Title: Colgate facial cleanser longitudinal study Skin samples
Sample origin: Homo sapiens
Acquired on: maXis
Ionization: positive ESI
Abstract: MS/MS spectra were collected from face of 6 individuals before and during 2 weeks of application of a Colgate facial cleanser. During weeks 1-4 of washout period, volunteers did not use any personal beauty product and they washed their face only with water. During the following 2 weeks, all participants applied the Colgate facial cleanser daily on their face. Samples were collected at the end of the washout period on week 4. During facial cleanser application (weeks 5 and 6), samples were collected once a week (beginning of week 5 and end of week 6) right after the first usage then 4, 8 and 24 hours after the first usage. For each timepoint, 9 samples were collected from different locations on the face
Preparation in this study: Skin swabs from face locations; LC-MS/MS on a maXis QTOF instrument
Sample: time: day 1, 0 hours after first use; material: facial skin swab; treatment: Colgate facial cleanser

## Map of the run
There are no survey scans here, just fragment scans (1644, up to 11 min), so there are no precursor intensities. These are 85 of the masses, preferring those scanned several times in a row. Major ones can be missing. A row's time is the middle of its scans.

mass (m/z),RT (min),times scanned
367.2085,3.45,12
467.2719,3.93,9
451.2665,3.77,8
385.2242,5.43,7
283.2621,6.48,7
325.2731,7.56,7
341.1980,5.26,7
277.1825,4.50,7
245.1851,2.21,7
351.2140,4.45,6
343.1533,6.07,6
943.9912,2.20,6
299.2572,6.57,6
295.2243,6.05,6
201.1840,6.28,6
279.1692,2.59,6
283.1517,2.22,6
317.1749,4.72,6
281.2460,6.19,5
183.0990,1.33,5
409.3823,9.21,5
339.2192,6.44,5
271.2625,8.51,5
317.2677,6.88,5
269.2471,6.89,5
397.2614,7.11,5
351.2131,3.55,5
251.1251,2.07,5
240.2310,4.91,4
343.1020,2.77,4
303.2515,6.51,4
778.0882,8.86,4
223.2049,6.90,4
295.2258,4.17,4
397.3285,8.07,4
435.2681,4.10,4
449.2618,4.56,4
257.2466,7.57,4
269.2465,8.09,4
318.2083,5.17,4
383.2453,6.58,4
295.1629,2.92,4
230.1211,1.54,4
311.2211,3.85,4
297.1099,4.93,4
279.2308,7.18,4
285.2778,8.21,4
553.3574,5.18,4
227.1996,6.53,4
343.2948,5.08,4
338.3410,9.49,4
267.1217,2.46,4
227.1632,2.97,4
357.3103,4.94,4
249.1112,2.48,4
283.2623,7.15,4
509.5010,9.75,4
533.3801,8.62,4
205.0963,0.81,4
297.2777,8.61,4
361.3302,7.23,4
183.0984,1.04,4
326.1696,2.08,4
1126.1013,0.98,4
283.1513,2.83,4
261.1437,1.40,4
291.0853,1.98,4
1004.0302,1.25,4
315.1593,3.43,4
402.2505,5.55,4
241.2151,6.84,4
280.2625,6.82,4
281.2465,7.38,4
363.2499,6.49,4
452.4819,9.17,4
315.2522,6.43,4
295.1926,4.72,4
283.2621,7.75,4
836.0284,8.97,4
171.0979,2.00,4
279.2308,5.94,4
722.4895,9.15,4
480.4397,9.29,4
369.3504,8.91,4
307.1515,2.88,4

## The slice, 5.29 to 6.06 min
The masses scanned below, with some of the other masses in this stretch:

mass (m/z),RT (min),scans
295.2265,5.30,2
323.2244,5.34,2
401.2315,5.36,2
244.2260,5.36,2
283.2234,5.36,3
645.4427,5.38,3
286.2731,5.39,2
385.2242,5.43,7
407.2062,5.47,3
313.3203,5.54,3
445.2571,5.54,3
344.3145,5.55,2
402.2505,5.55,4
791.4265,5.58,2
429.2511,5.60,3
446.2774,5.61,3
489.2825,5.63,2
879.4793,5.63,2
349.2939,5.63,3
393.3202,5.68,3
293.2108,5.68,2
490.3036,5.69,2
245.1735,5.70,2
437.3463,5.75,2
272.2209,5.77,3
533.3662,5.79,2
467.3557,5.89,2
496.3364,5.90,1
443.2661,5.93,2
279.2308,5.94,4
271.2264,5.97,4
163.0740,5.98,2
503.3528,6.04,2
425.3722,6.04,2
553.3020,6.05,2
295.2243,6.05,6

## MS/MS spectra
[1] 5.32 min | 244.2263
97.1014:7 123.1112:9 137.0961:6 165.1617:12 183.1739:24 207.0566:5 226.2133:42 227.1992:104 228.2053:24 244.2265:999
The ion is C14H30NO2+. Estimated probability 1.00.
Peak formulas, by exact mass:
97.1014 C7H13+
183.1739 C12H23O+ (C2H7NO lost)
227.1992 C14H27O2+ (NH3 lost)
244.2265 precursor

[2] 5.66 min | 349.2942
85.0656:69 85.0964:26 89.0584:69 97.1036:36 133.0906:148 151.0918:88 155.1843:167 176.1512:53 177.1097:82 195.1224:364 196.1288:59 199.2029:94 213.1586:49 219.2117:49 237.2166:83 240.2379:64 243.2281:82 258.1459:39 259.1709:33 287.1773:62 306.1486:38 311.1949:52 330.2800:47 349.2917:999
[M+H]+ of C19H40O5; a weak lead is 2-[2-[2-(2-undecoxyethoxy)ethoxy]ethoxy]ethanol, CCCCCCCCCCCOCCOCCOCCOCCO or something close to it.

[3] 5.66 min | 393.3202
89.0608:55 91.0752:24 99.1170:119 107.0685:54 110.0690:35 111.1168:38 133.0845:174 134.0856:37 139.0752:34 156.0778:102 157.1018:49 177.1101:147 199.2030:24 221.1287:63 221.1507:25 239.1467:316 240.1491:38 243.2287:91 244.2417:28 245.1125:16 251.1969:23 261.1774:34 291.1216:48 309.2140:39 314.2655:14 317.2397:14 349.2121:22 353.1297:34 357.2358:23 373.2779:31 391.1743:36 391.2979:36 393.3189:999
Ion formula probably C21H45O6+. Estimated probability 0.58.
Ranked candidates for C21H44O6 [M+H]+:
38% 2-[2-[2-[2-(2-undecoxyethoxy)ethoxy]ethoxy]ethoxy]ethanol, CCCCCCCCCCCOCCOCCOCCOCCOCCO
62% something else
Peak formulas, by exact mass:
91.0752 C4H11O2+
99.1170 C7H15+
111.1168 C8H15+
139.0752 C8H11O2+
157.1018 C12H13+
239.1467 C10H23O6+
393.3189 precursor

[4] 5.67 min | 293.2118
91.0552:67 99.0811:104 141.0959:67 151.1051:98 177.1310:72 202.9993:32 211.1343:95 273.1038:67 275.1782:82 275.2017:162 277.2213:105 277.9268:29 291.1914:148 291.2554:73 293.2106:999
Ion formula probably C18H29O3+. This scan alone may not settle the call.

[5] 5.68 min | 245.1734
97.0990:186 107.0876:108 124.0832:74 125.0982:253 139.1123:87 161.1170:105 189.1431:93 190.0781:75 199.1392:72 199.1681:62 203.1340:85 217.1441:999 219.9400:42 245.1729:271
Ion C13H25O4+, likely [M+H]+ of C13H24O4; structure open. Estimated probability 0.90. Class: Fatty Acyls. This scan alone may not settle the call.
Ranked candidates for C13H24O4 [M+H]+:
11% Diethyl azelate, CCOC(=O)CCCCCCCC(=O)OCC
5% diethyl 2-hexylpropanedioate, CCCCCCC(C(=O)OCC)C(=O)OCC
84% something else
Peak formulas, by exact mass:
139.1123 C9H15O+
161.1170 C8H17O3+ (C5H8O lost)
199.1681 C12H23O2+ (CH2O2 lost)
217.1441 C11H21O4+ (C2H4 lost)
245.1729 precursor

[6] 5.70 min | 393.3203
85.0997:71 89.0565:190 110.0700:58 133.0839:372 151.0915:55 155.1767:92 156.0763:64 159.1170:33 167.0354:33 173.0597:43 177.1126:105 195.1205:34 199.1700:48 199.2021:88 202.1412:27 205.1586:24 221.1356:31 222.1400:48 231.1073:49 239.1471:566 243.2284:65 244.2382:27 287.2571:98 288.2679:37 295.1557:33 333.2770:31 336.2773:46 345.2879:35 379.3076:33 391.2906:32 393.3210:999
The ion is C21H45O6+. This scan alone may not settle the call.

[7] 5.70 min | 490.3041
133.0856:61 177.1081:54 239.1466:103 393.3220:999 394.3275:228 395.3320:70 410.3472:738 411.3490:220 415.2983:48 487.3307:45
Ion C21H48NO9S+, likely [M+NH4]+ of C21H44O9S; structure open.

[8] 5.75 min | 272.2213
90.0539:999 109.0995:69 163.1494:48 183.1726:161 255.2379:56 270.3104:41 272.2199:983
[M+H]+ of C15H29NO3; a weak lead is N-Dodecanoyl-N-methylglycine, CCCCCCCCCCCC(=O)N(C)CC(=O)O or something close to it. Estimated probability 0.52. Class: Carboxylic acids and derivatives. This scan alone may not settle the call.
Ranked candidates for C15H29NO3 [M+H]+:
47% N-Dodecanoyl-N-methylglycine, CCCCCCCCCCCC(=O)N(C)CC(=O)O
53% something else
Peak formulas, by exact mass:
90.0539 C3H8NO2+
183.1726 C12H23O+ (C3H7NO2 lost)
272.2199 precursor

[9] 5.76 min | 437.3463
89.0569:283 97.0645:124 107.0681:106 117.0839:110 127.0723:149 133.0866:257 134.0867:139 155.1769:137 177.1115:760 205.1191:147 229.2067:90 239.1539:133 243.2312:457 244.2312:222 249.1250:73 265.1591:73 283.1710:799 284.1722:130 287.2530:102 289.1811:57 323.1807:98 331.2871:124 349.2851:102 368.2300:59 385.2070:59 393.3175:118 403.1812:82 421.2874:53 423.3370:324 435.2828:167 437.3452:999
Ion C23H49O7+, likely [M+H]+ of C23H48O7; structure open. Much of the strong signal is not assigned to this ion.

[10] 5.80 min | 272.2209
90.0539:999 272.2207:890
Ion C15H30NO3+, likely [M+H]+ of C15H29NO3; structure open. Estimated probability 0.88. Class: Carboxylic acids and derivatives. This scan alone may not settle the call.
Ranked candidates for C15H29NO3 [M+H]+:
9% N-Dodecanoyl-N-methylglycine, CCCCCCCCCCCC(=O)N(C)CC(=O)O
6% 2-(dodecanoylamino)propanoic acid, CCCCCCCCCCCC(=O)NC(C)C(=O)O
85% something else
Peak formulas, by exact mass:
90.0539 C3H8NO2+
272.2207 precursor

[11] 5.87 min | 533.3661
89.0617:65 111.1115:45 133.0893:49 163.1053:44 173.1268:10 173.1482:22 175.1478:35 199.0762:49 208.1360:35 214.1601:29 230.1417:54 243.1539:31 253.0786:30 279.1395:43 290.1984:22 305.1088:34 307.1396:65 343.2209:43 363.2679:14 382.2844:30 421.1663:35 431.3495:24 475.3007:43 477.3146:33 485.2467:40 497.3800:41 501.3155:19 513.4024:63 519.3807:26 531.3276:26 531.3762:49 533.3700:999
Ion formula probably C26H54NaO9+. This ion alone may not settle the call.

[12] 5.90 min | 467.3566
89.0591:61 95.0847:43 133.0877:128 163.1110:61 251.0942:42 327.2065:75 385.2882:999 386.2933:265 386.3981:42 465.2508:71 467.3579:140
Ion formula probably C24H51O8+. This scan alone may not settle the call. Much of the strong signal is not assigned to this ion.

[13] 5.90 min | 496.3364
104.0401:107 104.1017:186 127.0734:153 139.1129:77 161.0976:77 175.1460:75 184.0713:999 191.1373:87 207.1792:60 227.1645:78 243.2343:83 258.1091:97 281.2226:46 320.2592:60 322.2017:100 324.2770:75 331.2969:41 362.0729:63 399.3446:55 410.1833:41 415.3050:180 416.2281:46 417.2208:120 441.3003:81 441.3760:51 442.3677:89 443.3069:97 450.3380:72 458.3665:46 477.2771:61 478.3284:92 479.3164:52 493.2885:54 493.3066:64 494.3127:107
No confident formula. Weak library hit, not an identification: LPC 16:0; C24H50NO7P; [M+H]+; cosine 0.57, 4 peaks.

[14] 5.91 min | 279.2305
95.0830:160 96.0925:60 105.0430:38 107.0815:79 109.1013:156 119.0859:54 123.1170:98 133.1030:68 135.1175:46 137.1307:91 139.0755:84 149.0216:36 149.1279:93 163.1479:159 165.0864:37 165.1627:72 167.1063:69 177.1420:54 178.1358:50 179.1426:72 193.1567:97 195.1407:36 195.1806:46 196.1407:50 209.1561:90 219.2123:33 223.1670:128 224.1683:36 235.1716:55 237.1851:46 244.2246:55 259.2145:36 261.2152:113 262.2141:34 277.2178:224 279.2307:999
The ion is C18H31O2+.

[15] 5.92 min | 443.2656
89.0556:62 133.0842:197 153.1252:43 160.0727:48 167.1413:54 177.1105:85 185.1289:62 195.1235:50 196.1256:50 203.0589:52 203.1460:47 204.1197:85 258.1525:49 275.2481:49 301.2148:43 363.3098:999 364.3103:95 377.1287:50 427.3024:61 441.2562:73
[M+H]+ of C20H42O8S; a weak lead is CCCCCCCCCCCCOCCOCCOCCOCCOS(=O)(=O)O or something close to it. This scan alone may not settle the call. Estimated probability 0.53.
Peak formulas, by exact mass:
177.1105 C8H17O4+
195.1235 C8H19O5+
203.1460 C11H23OS+
363.3098 C20H43O5+ (SO3 lost)

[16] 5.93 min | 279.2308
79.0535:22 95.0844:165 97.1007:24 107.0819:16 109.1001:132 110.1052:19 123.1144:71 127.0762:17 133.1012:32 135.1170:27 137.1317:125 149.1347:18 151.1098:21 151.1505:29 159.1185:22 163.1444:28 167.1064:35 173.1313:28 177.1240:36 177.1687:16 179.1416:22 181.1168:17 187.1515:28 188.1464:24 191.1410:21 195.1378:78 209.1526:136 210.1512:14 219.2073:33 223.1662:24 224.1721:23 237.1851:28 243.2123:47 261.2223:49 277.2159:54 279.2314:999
The ion is C18H31O2+. Estimated probability 1.00. Class: Fatty Acyls.
Peak formulas, by exact mass:
79.0535 C6H7+
95.0844 C7H11+
97.1007 C7H13+
109.1001 C8H13+
127.0762 C7H11O2+
133.1012 C10H13+
135.1170 C10H15+
137.1317 C10H17+
167.1064 C10H15O2+
179.1416 C12H19O+
195.1378 C12H19O2+ (C6H12 lost)
209.1526 C13H21O2+ (C5H10 lost)
237.1851 C15H25O2+ (C3H6 lost)
243.2123 C18H27+ (2 H2O lost)
261.2223 C18H29O+ (H2O lost)
279.2314 precursor

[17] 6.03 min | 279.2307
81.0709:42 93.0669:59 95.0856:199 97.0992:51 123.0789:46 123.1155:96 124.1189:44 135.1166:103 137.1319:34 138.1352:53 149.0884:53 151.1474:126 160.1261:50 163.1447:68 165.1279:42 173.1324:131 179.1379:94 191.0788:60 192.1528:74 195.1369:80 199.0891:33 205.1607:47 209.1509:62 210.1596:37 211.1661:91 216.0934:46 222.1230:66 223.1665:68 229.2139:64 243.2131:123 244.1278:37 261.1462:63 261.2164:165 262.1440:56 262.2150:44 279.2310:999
The ion is C18H31O2+.

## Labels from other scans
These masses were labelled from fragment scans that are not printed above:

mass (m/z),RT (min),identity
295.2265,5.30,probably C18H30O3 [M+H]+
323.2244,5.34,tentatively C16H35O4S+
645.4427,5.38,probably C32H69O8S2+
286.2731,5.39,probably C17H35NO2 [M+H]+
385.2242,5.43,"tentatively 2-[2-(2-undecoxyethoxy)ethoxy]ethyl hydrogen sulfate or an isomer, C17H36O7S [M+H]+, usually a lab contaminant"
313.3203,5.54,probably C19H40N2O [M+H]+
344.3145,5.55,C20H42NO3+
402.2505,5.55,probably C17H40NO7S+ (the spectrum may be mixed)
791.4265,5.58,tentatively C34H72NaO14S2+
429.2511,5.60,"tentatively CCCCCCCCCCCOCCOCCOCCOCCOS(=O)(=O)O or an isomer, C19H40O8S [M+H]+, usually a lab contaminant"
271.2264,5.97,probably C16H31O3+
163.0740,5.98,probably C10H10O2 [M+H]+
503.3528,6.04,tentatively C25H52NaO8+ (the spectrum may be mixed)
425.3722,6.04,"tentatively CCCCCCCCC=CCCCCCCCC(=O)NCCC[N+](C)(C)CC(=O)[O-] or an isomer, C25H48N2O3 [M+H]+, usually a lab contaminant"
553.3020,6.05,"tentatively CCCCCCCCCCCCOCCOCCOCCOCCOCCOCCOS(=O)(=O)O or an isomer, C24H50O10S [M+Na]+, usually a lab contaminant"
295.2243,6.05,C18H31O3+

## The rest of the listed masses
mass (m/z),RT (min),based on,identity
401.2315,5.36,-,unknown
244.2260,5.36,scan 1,C14H30NO2+
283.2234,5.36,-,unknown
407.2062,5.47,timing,"probably [M+Na]+ of the molecule that gives 385.2242 (C17H36O7S), usually a lab contaminant"
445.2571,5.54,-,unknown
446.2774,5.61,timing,"probably [M+NH4]+ of the molecule that gives 429.2511 (tentatively CCCCCCCCCCCOCCOCCOCCOCCOS(=O)(=O)O or an isomer), usually a lab contaminant"
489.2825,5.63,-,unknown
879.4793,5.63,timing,"probably [2M+Na]+ of the molecule that gives 429.2511 (tentatively CCCCCCCCCCCOCCOCCOCCOCCOS(=O)(=O)O or an isomer), usually a lab contaminant"
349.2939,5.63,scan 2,"tentatively 2-[2-[2-(2-undecoxyethoxy)ethoxy]ethoxy]ethanol or an isomer, C19H40O5 [M+H]+, usually a lab contaminant"
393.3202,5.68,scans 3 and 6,tentatively C21H45O6+
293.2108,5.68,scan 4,tentatively C18H29O3+
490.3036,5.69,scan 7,probably C21H44O9S [M+NH4]+
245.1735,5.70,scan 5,probably C13H24O4 [M+H]+
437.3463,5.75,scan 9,probably C23H48O7 [M+H]+ (the spectrum may be mixed)
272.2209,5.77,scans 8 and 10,"tentatively N-Dodecanoyl-N-methylglycine or an isomer, C15H29NO3 [M+H]+, usually a lab contaminant"
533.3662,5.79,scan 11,tentatively C26H54NaO9+
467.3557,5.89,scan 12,tentatively C24H51O8+ (the spectrum may be mixed)
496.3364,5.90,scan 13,unknown
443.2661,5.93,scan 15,"tentatively CCCCCCCCCCCCOCCOCCOCCOCCOS(=O)(=O)O or an isomer, C20H42O8S [M+H]+, usually a lab contaminant"
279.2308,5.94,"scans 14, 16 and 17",probably C18H31O2+

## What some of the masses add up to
- At 5.43 min, 2 masses probably come from one molecule, tentatively 2-[2-(2-undecoxyethoxy)ethoxy]ethyl hydrogen sulfate or an isomer (C17H36O7S), usually a lab contaminant: 385.2242 [M+H]+ and 407.2062 [M+Na]+.
- At 5.60 min, 3 masses probably come from one molecule, tentatively CCCCCCCCCCCOCCOCCOCCOCCOS(=O)(=O)O or an isomer (C19H40O8S), usually a lab contaminant: 429.2511 [M+H]+, 446.2774 [M+NH4]+ and 879.4793 [2M+Na]+.